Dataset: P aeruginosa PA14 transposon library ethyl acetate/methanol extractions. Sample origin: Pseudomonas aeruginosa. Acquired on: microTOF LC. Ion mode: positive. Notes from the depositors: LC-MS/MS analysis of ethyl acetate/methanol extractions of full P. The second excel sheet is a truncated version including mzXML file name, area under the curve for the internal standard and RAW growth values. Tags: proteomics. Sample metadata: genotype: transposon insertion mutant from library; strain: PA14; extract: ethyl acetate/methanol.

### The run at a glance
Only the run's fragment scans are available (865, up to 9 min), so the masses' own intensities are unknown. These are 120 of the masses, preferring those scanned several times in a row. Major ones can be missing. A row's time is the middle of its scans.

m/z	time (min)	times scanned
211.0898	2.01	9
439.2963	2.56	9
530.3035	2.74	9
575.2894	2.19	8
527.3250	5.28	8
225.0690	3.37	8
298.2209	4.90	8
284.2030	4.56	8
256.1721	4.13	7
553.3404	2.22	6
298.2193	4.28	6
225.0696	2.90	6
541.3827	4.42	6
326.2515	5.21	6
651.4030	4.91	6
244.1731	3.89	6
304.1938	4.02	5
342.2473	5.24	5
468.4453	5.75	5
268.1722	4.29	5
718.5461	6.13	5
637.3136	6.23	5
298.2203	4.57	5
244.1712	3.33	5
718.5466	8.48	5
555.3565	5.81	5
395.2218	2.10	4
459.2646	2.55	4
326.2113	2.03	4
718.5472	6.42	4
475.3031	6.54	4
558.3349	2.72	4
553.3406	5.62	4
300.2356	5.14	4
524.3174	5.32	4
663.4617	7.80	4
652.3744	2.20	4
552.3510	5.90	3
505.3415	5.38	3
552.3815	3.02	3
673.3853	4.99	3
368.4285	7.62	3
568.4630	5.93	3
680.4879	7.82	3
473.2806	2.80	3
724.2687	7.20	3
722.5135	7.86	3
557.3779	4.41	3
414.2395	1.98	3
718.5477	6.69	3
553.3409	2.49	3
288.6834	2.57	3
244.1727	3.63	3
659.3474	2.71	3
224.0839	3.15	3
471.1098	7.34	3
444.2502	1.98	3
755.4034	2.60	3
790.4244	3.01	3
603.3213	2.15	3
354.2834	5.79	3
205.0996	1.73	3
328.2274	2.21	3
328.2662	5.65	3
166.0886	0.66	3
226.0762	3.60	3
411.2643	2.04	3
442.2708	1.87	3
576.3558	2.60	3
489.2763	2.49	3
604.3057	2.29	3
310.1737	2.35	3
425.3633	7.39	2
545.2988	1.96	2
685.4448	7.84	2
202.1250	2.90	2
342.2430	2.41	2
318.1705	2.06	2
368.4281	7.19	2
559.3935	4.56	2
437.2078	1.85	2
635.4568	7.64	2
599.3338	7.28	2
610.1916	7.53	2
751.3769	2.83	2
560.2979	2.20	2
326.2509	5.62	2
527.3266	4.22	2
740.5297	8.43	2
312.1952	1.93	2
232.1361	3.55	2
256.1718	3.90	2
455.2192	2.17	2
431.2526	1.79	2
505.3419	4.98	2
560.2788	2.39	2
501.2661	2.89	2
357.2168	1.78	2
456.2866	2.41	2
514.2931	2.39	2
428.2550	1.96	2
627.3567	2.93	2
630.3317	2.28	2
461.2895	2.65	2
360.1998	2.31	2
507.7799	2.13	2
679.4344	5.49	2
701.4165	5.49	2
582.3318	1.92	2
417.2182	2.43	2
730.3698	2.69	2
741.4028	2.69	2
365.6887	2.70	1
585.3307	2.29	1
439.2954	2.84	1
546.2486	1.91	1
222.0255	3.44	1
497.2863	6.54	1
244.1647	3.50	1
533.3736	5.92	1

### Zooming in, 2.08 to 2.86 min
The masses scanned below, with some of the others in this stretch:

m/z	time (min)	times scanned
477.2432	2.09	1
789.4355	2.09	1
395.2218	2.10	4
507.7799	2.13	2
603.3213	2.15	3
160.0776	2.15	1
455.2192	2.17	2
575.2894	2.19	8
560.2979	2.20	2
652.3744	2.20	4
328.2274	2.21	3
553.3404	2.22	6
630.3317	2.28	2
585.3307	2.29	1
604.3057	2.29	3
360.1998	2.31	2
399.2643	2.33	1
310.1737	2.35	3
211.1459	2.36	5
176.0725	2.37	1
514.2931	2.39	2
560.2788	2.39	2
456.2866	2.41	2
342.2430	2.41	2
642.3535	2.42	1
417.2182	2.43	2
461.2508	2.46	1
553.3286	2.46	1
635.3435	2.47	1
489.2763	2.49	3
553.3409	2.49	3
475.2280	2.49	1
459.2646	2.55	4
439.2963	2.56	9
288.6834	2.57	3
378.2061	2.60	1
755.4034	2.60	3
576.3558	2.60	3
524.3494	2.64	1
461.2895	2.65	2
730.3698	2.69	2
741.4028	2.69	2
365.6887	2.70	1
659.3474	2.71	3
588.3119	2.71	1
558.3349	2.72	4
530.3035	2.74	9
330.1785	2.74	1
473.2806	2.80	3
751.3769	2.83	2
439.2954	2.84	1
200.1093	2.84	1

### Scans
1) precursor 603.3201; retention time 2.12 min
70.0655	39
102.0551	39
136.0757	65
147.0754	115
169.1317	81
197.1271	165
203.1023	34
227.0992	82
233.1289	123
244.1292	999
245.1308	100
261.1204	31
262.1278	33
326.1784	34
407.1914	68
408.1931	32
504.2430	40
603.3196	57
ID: [M+H]+ of C29H42N6O8; probably CC(C)C(N)C(=O)N1CCCC1C(=O)NC(Cc1ccc(O)cc1)C(=O)N1CCCC1C(=O)NC(CCC(N)=O)C(=O)O or a near isomer. (p = 0.76). Likely class: Polypeptides.
Fragment ions:
- 136.0757: C8H10NO+
- 147.0754: C5H11N2O3+
- 227.0992: C5H15N4O6+
- 233.1289: C13H17N2O2+
- 244.1292: C10H18N3O4+
- 603.3196: C29H43N6O8+ (precursor)

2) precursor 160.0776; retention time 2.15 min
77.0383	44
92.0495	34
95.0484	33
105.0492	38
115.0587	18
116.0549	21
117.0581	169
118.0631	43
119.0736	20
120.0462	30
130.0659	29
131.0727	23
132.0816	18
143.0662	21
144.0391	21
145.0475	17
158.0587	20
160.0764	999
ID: [M+H]+ of C10H9NO; a weak lead is Hydroxymethylquinoline, Cc1cc(O)c2ccccc2n1 or something close to it. (p = 0.63). Likely class: Quinolines and derivatives.
Structure candidates, most likely first:
- Hydroxymethylquinoline, Cc1cc(O)c2ccccc2n1 as [M+H]+ 0.48
- Echinopsine, C[n+]1ccc(O)c2ccccc21 as [M+H]+ 0.06
- 1-methyl-2-quinolinone, C[n+]1c(O)ccc2ccccc21 as [M+H]+ 0.05
- other 0.41
Fragment ions:
- 77.0383: C6H5+
- 92.0495: C6H6N+
- 95.0484: C6H7O+
- 120.0462: C7H6NO+
- 130.0659: C9H8N+
- 132.0816: C9H10N+
- 160.0764: C10H10NO+ (precursor)

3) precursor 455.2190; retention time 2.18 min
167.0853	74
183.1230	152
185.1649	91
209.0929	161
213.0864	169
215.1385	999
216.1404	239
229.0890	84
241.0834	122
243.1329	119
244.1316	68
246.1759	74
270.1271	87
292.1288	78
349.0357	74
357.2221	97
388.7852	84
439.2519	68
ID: Ion C20H31N4O8+, likely [M+H]+ of C20H30N4O8; structure open. This scan alone may not settle the call. (p = 0.76).
Structure candidates for C20H30N4O8 [M+H]+, most likely first:
- CC(C)C(NC(=O)C1CCCN1C(=O)C(CCC(=O)O)NC(=O)C1CCC(=O)N1)C(=O)O (in silico) 0.11
- other 0.89
Fragment ions:
- 167.0853: C13H11+
- 183.1230: C8H15N4O+
- 185.1649: C10H21N2O+
- 209.0929: C10H13N2O3+
- 213.0864: C9H13N2O4+
- 215.1385: C10H19N2O3+
- 243.1329: C11H19N2O4+
- 270.1271: C8H20N3O7+
- 292.1288: C14H18N3O4+

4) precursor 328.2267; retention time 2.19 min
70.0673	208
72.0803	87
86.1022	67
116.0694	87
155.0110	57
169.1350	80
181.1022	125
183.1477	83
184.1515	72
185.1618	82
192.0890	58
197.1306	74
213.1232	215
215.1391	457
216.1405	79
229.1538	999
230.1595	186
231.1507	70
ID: Ion C16H30N3O4+, likely [M+H]+ of C16H29N3O4; structure open. This scan alone may not settle the call. (p = 0.72).
Structure candidates for C16H29N3O4 [M+H]+, most likely first:
- Diprotin B, CC(C)CC(NC(=O)C1CCCN1C(=O)C(N)C(C)C)C(=O)O 0.15
- CCC(C)C(NC(=O)C1CCCN1C(=O)C(N)C(C)C)C(=O)O 0.09
- Ile-Pro-Val, CCC(C)C(N)C(=O)N1CCCC1C(=O)NC(C(=O)O)C(C)C 0.06
- other 0.70
Fragment ions:
- 72.0803: C4H10N+
- 116.0694: C5H10NO2+
- 169.1350: C9H17N2O+
- 181.1022: C14H13+
- 183.1477: C10H19N2O+
- 213.1232: C10H17N2O3+
- 215.1391: C10H19N2O3+
- 229.1538: C11H21N2O3+
- 231.1507: C14H19N2O+

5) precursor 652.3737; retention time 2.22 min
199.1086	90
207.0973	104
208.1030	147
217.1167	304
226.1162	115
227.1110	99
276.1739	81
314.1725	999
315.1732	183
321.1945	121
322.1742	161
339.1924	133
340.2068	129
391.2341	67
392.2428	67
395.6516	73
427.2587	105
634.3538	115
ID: Ion C30H50N7O9+, likely [M+H]+ of C30H49N7O9; structure open. This scan alone may not settle the call. (p = 0.82).
Structure candidates for C30H49N7O9 [M+H]+, most likely first:
- CC(C)CC(NC(=O)C1CCCN1C(=O)C(N)CCC(N)=O)C(=O)N1CCCC1C(=O)N1CCCC1C(=O)NC(C(=O)O)C(C)O (in silico) 0.11
- other 0.89
Fragment ions:
- 199.1086: C9H15N2O3+
- 208.1030: C5H14N5O4+
- 634.3538: C30H48N7O8+

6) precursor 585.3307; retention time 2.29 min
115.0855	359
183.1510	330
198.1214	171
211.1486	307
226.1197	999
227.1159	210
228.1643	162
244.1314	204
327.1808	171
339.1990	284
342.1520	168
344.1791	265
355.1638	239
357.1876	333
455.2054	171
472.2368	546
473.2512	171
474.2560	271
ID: Ion C26H45N6O9+, likely [M+H]+ of C26H44N6O9; structure open. This scan alone may not settle the call. (p = 0.88).
Structure candidates for C26H44N6O9 [M+H]+, most likely first:
- CCC(C)C(N)C(=O)N1CCCC1C(=O)NC(CCC(N)=O)C(=O)NC(CCC(=O)O)C(=O)NC(C(=O)O)C(C)C (in silico) 0.06
- CC(C)CC(N)C(=O)N1CCCC1C(=O)NC(CCC(N)=O)C(=O)NC(CCC(=O)O)C(=O)NC(C(=O)O)C(C)C (in silico) 0.04
- other 0.90
Fragment ions:
- 115.0855: C5H11N2O+
- 183.1510: C10H19N2O+
- 211.1486: C16H19+
- 226.1197: C10H16N3O3+
- 355.1638: C15H23N4O6+
- 455.2054: C21H31N2O9+
- 472.2368: C20H34N5O8+

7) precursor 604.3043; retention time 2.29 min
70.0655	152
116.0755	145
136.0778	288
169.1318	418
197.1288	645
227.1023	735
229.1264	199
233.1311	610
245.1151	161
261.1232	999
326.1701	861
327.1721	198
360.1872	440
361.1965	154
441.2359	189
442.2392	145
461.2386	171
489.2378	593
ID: [M+H]+ of C29H41N5O9; probably beta-casochemotide-1, CC(C)C(NC(=O)C1CCCN1C(=O)C(N)Cc1ccc(O)cc1)C(=O)NC(CCC(=O)O)C(=O)N1CCCC1C(=O)O or a near isomer. (p = 0.72). Likely class: Polypeptides.
Fragment ions:
- 70.0655: C4H8N+
- 197.1288: C10H17N2O2+
- 227.1023: C10H15N2O4+
- 261.1232: C14H17N2O3+
- 360.1872: C14H26N5O6+
- 442.2392: C22H36NO8+
- 489.2378: C24H33N4O7+

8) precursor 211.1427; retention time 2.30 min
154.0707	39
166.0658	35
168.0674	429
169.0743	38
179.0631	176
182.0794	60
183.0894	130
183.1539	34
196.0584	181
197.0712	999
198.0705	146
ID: Ion formula probably C11H19N2O2+. This scan alone may not settle the call. Some main peaks are unassigned, so the spectrum may be mixed.

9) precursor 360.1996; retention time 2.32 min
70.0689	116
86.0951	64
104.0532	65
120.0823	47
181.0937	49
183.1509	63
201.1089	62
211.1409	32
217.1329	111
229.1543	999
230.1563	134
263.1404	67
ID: Ion C16H30N3O4S+, likely [M+H]+ of C16H29N3O4S; structure open. (p = 0.89).
Structure candidates for C16H29N3O4S [M+H]+, most likely first:
- Met-Pro-Ile, CCC(C)C(NC(=O)C1CCCN1C(=O)C(N)CCSC)C(=O)O 0.26
- Met-Pro-Leu, CSCCC(N)C(=O)N1CCCC1C(=O)NC(CC(C)C)C(=O)O 0.21
- other 0.53
Fragment ions:
- 86.0951: C5H12N+
- 104.0532: C4H10NS+
- 183.1509: C10H19N2O+
- 217.1329: C13H17N2O+
- 229.1543: C11H21N2O3+

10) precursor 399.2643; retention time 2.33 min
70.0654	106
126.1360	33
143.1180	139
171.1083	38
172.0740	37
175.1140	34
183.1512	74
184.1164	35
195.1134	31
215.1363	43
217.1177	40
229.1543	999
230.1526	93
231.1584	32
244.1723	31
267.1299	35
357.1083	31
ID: Ion formula probably C19H35N4O5+. (p = 0.58).
Structure candidates for C19H34N4O5 [M+H]+, most likely first:
- CCC(C)C(NC(=O)C1CCCN1C(=O)C(NC(=O)C(C)N)C(C)C)C(=O)O 0.19
- other 0.81
Fragment ions:
- 70.0654: C4H8N+
- 143.1180: C7H15N2O+
- 183.1512: C10H19N2O+
- 217.1177: C9H17N2O4+
- 229.1543: C11H21N2O3+
- 230.1526: C10H20N3O3+

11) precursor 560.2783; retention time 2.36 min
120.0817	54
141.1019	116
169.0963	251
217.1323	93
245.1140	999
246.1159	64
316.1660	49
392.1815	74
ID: [M+H]+ of C27H37N5O8; probably CC(N)C(=O)N1CCCC1C(=O)NC(Cc1ccccc1)C(=O)N1CCCC1C(=O)NC(CCC(=O)O)C(=O)O or a near isomer. (p = 0.78). Likely class: Polypeptides.
Fragment ions:
- 120.0817: C8H10N+
- 141.1019: C7H13N2O+
- 169.0963: C8H13N2O2+
- 217.1323: C13H17N2O+
- 245.1140: C10H17N2O5+

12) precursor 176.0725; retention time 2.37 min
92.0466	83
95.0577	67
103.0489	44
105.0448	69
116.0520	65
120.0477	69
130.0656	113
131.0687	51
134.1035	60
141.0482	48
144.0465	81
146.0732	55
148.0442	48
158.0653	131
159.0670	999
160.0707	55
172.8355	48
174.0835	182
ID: Ion C10H10NO2+, likely [M+H]+ of C10H9NO2; structure open. This scan alone may not settle the call. (p = 0.72).
Structure candidates for C10H9NO2 [M+H]+, most likely first:
- 6-Methoxyquinoline N-oxide, COc1ccc2c(ccc[n+]2[O-])c1 0.08
- 2-hydroxy-3-methylisoquinolin-1-one, Cc1cc2ccccc2c(=O)n1O 0.03
- other 0.89
Fragment ions:
- 130.0656: C9H8N+

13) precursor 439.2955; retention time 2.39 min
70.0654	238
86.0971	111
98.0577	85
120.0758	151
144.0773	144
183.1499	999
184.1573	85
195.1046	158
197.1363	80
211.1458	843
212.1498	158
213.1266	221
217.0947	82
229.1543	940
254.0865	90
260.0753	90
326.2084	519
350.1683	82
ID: Ion C22H39N4O5+, likely [M+H]+ of C22H38N4O5; structure open. (p = 0.90). Likely class: Polypeptides. This scan alone may not settle the call.
Structure candidates for C22H38N4O5 [M+H]+, most likely first:
- CCC(C)C(N)C(=O)N1CCCC1C(=O)NC(CC(C)C)C(=O)N1CCCC1C(=O)O (in silico) 0.06
- CC(C)CC(N)C(=O)N1CCCC1C(=O)NC(CC(C)C)C(=O)N1CCCC1C(=O)O (in silico) 0.05
- CCC(C)C(NC(=O)C1CCCN1C(=O)C(N)CC(C)C)C(=O)N1CCCC1C(=O)O (in silico) 0.03
- other 0.86
Fragment ions:
- 70.0654: C4H8N+
- 86.0971: C5H12N+
- 120.0758: C3H10N3O2+
- 144.0773: C5H10N3O2+
- 183.1499: C10H19N2O+
- 213.1266: C15H17O+
- 229.1543: C11H21N2O3+

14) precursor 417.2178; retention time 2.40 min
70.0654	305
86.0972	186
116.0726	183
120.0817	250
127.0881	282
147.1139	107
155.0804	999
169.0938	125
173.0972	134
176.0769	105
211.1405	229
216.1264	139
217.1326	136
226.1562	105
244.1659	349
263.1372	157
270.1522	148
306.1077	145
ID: Ion C21H29N4O5+, likely [M+H]+ of C21H28N4O5; structure open. This scan alone may not settle the call. (p = 0.72).
Structure candidates for C21H28N4O5 [M+H]+, most likely first:
- NC(Cc1ccccc1)C(=O)N1CCCC1C(=O)NCC(=O)N1CCCC1C(=O)O 0.08
- O=C(CNC(=O)C1CCCN1)NC(Cc1ccccc1)C(=O)N1CCCC1C(=O)O (in silico) 0.04
- NCC(=O)N1CCCC1C(=O)NC(Cc1ccccc1)C(=O)N1CCCC1C(=O)O (in silico) 0.03
- other 0.85
Fragment ions:
- 70.0654: C4H8N+
- 86.0972: C5H12N+
- 120.0817: C8H10N+
- 127.0881: C6H11N2O+
- 147.1139: C6H15N2O2+
- 155.0804: C7H11N2O2+
- 173.0972: C12H13O+
- 211.1405: C6H19N4O4+
- 217.1326: C13H17N2O+
- 226.1562: C11H20N3O2+
- 244.1659: C11H22N3O3+
- 306.1077: C14H16N3O5+

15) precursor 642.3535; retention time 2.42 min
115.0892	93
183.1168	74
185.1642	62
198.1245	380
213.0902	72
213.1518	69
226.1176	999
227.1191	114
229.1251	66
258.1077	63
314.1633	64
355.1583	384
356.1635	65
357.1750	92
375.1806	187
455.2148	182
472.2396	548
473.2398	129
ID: Ion formula probably C28H48N7O10+. This scan alone may not settle the call. (p = 0.54).
Fragment ions:
- 183.1168: C14H15+
- 185.1642: C10H21N2O+
- 198.1245: C9H16N3O2+
- 226.1176: C10H16N3O3+

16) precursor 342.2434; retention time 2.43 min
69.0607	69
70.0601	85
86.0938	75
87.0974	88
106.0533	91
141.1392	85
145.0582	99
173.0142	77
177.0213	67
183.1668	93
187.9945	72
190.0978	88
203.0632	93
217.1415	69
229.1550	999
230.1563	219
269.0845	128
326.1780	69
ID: [M+H]+ of C17H31N3O4; a weak lead is diprotin A, CCC(C)C(N)C(=O)N1CCCC1C(=O)NC(C(=O)O)C(C)CC or something close to it. This scan alone may not settle the call. (p = 0.53).
Structure candidates for C17H31N3O4 [M+H]+, most likely first:
- diprotin A, CCC(C)C(N)C(=O)N1CCCC1C(=O)NC(C(=O)O)C(C)CC 0.21
- Ile-Pro-Leu, CCC(C)C(N)C(=O)N1CCCC1C(=O)NC(CC(C)C)C(=O)O 0.03
- other 0.76
Fragment ions:
- 141.1392: C8H17N2+
- 229.1550: C11H21N2O3+

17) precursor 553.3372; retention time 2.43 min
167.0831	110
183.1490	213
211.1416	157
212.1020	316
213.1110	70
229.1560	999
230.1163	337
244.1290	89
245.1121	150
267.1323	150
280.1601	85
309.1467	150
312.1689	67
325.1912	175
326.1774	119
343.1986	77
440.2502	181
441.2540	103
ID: Ion C26H45N6O7+, likely [M+H]+ of C26H44N6O7; structure open. (p = 0.70).
Fragment ions:
- 167.0831: C8H11N2O2+
- 183.1490: C10H19N2O+
- 212.1020: C9H14N3O3+
- 230.1163: C14H16NO2+
- 244.1290: C10H18N3O4+
- 280.1601: C9H22N5O5+
- 309.1467: C15H21N2O5+
- 312.1689: C13H22N5O4+
- 441.2540: C24H33N4O4+

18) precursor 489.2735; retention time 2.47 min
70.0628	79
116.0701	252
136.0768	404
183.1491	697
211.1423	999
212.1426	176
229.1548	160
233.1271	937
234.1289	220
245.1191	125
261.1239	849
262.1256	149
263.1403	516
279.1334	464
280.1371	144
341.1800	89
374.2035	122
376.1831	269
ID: [M+H]+ of C25H36N4O6; a weak lead is CC(C)CC(N)C(=O)N1CCCC1C(=O)NC(Cc1ccc(O)cc1)C(=O)N1CCCC1C(=O)O or something close to it. (p = 0.52). Likely class: Polypeptides.
Structure candidates for C25H36N4O6 [M+H]+, most likely first:
- CC(C)CC(N)C(=O)N1CCCC1C(=O)NC(Cc1ccc(O)cc1)C(=O)N1CCCC1C(=O)O 0.34
- CCC(C)C(N)C(=O)N1CCCC1C(=O)NC(Cc1ccc(O)cc1)C(=O)N1CCCC1C(=O)O (in silico) 0.06
- other 0.60
Fragment ions:
- 116.0701: C5H10NO2+
- 136.0768: C8H10NO+
- 183.1491: C10H19N2O+
- 212.1426: C15H18N+
- 229.1548: C11H21N2O3+
- 245.1191: C15H17O3+
- 261.1239: C14H17N2O3+
- 279.1334: C14H19N2O4+
- 374.2035: C20H28N3O4+
- 376.1831: C19H26N3O5+

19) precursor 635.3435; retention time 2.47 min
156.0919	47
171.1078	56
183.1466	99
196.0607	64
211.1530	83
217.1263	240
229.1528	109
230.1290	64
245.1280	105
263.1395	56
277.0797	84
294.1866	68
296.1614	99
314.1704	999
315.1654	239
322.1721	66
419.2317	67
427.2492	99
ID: Ion formula probably C30H47N6O9+. This scan alone may not settle the call. (p = 0.71).
Fragment ions:
- 229.1528: C11H21N2O3+
- 230.1290: C13H16N3O+
- 245.1280: C14H17N2O2+
- 263.1395: C14H19N2O3+
- 294.1866: C20H24NO+
- 322.1721: C11H24N5O6+

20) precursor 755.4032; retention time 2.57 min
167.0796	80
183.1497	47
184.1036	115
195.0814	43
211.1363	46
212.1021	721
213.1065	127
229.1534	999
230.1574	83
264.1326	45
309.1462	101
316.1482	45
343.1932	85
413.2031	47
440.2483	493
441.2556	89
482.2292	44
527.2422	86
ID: Ion C33H55N8O12+, likely [M+H]+ of C33H54N8O12; structure open. (p = 0.87).
Fragment ions:
- 183.1497: C10H19N2O+
- 212.1021: C9H14N3O3+

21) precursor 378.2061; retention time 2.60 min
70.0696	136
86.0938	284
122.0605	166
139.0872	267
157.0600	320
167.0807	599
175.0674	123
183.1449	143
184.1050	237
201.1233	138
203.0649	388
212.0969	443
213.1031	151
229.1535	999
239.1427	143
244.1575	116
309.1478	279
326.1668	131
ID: Ion formula probably C19H28N3O5+. This scan alone may not settle the call. (p = 0.66).
Fragment ions:
- 122.0605: C7H8NO+
- 139.0872: C7H11N2O+
- 157.0600: C6H9N2O3+
- 167.0807: C8H11N2O2+
- 201.1233: C9H17N2O3+
- 203.0649: C7H11N2O5+
- 229.1535: C11H21N2O3+
- 239.1427: C17H19O+

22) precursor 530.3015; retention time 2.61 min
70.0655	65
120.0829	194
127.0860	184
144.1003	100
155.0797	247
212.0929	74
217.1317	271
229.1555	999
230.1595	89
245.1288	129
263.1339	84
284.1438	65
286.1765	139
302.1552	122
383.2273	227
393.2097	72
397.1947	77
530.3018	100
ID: [M+H]+ of C27H39N5O6; a weak lead is CCC(C)C(NC(=O)C1CCCN1C(=O)CNC(=O)C1CCCN1C(=O)C(N)Cc1ccccc1)C(=O)O or something close to it. (p = 0.52). Likely class: Polypeptides.
Structure candidates for C27H39N5O6 [M+H]+, most likely first:
- CCC(C)C(NC(=O)C1CCCN1C(=O)CNC(=O)C1CCCN1C(=O)C(N)Cc1ccccc1)C(=O)O 0.36
- CC(C)CC(NC(=O)C1CCCN1C(=O)CNC(=O)C1CCCN1C(=O)C(N)Cc1ccccc1)C(=O)O (in silico) 0.08
- CCC(C)C(NC(=O)C1CCCN1C(=O)C(Cc1ccccc1)NC(=O)C1CCCN1C(=O)CN)C(=O)O 0.04
- other 0.52
Fragment ions:
- 70.0655: C4H8N+
- 127.0860: C6H11N2O+
- 229.1555: C11H21N2O3+
- 245.1288: C14H17N2O2+
- 263.1339: C9H19N4O5+
- 284.1438: C21H18N+
- 286.1765: C13H24N3O4+
- 530.3018: C27H40N5O6+ (precursor)

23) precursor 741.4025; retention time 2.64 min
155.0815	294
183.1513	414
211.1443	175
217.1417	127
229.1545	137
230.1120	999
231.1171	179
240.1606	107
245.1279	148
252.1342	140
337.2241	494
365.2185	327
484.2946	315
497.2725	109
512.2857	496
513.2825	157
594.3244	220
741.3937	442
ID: [M+H]+ of C36H52N8O9; a weak lead is CCC(C)C(NC(=O)C1CCCN1C(=O)CNC(=O)C1CCCN1C(=O)C(N)Cc1ccccc1)C(=O)N1CCCC1C(=O)NC(CC(N)=O)C(=O)O or something close to it. (p = 0.61).
Fragment ions:
- 155.0815: C7H11N2O2+
- 183.1513: C10H19N2O+
- 211.1443: C11H19N2O2+
- 240.1606: C13H22NO3+
- 252.1342: C12H18N3O3+
- 741.3937: C36H53N8O9+ (precursor)

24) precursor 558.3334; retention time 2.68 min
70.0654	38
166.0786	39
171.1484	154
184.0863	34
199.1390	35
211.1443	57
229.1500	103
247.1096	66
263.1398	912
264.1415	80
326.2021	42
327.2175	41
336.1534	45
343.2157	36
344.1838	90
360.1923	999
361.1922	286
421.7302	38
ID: [M+H]+ of C29H43N5O6; probably CC(C)C(N)C(=O)NC(C(=O)N1CCCC1C(=O)N1CCCC1C(=O)NC(Cc1ccccc1)C(=O)O)C(C)C or a near isomer. (p = 0.74). Likely class: Polypeptides.
Fragment ions:
- 171.1484: C9H19N2O+
- 211.1443: C11H19N2O2+
- 263.1398: C14H19N2O3+
- 326.2021: C11H28N5O6+
- 336.1534: C16H22N3O5+
- 360.1923: C19H26N3O4+

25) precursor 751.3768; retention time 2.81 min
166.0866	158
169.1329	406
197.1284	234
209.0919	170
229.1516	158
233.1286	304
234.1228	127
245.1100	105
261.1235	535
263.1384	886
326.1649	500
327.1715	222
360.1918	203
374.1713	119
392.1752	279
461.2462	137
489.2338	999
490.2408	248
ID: Ion formula probably C38H51N6O10+. This scan alone may not settle the call. (p = 0.68).
Structure candidates for C38H50N6O10 [M+H]+, most likely first:
- CC(C)C(NC(=O)C1CCCN1C(=O)C(N)Cc1ccc(O)cc1)C(=O)NC(CCC(=O)O)C(=O)N1CCCC1C(=O)NC(Cc1ccccc1)C(=O)O 0.49
- other 0.51
Fragment ions:
- 166.0866: C9H12NO2+
- 169.1329: C9H17N2O+
- 197.1284: C10H17N2O2+
- 209.0919: C10H13N2O3+
- 233.1286: C13H17N2O2+
- 234.1228: C12H16N3O2+
- 261.1235: C14H17N2O3+
- 263.1384: C14H19N2O3+

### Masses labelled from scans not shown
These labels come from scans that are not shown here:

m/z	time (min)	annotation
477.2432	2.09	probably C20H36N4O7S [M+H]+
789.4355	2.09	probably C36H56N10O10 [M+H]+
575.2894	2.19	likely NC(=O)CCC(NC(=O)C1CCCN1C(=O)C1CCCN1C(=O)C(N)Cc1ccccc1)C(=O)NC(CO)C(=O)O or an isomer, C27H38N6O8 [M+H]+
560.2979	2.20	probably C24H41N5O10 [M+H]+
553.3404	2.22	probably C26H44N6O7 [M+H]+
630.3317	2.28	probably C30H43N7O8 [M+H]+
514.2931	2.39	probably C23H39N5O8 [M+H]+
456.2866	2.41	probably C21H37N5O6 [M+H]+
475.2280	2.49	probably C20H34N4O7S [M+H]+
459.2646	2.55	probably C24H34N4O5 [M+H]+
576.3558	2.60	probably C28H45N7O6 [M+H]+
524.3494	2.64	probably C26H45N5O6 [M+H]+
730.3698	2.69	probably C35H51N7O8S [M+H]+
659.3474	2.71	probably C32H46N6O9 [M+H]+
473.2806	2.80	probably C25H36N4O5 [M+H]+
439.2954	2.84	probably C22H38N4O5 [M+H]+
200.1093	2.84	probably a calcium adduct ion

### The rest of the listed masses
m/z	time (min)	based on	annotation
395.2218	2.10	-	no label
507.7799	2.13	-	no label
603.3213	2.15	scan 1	likely CC(C)C(N)C(=O)N1CCCC1C(=O)NC(Cc1ccc(O)cc1)C(=O)N1CCCC1C(=O)NC(CCC(N)=O)C(=O)O or an isomer, C29H42N6O8 [M+H]+
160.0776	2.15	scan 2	tentatively Hydroxymethylquinoline or an isomer, C10H9NO [M+H]+
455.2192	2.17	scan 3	probably C20H30N4O8 [M+H]+
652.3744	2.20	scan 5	probably C30H49N7O9 [M+H]+
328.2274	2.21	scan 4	probably C16H29N3O4 [M+H]+
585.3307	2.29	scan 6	probably C26H44N6O9 [M+H]+
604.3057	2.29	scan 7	likely beta-casochemotide-1 or an isomer, C29H41N5O9 [M+H]+
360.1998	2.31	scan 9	probably C16H29N3O4S [M+H]+
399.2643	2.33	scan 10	tentatively C19H35N4O5+
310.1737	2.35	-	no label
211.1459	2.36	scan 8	tentatively C11H19N2O2+ (the spectrum may be mixed)
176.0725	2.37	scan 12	probably C10H9NO2 [M+H]+
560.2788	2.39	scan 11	likely CC(N)C(=O)N1CCCC1C(=O)NC(Cc1ccccc1)C(=O)N1CCCC1C(=O)NC(CCC(=O)O)C(=O)O or an isomer, C27H37N5O8 [M+H]+
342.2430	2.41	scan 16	tentatively diprotin A or an isomer, C17H31N3O4 [M+H]+
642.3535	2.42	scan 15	tentatively C28H48N7O10+
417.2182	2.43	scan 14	probably C21H28N4O5 [M+H]+
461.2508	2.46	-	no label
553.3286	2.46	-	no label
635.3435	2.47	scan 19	tentatively C30H47N6O9+
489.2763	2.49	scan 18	tentatively CC(C)CC(N)C(=O)N1CCCC1C(=O)NC(Cc1ccc(O)cc1)C(=O)N1CCCC1C(=O)O or an isomer, C25H36N4O6 [M+H]+
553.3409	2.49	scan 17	probably C26H44N6O7 [M+H]+
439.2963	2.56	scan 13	probably C22H38N4O5 [M+H]+
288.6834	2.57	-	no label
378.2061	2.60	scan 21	tentatively C19H28N3O5+
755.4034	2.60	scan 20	probably C33H54N8O12 [M+H]+
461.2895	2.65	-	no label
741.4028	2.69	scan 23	tentatively CCC(C)C(NC(=O)C1CCCN1C(=O)CNC(=O)C1CCCN1C(=O)C(N)Cc1ccccc1)C(=O)N1CCCC1C(=O)NC(CC(N)=O)C(=O)O or an isomer, C36H52N8O9 [M+H]+
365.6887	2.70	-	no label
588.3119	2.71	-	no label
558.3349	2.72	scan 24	likely CC(C)C(N)C(=O)NC(C(=O)N1CCCC1C(=O)N1CCCC1C(=O)NC(Cc1ccccc1)C(=O)O)C(C)C or an isomer, C29H43N5O6 [M+H]+
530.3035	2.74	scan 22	tentatively CCC(C)C(NC(=O)C1CCCN1C(=O)CNC(=O)C1CCCN1C(=O)C(N)Cc1ccccc1)C(=O)O or an isomer, C27H39N5O6 [M+H]+
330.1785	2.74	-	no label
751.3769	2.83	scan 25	tentatively C38H51N6O10+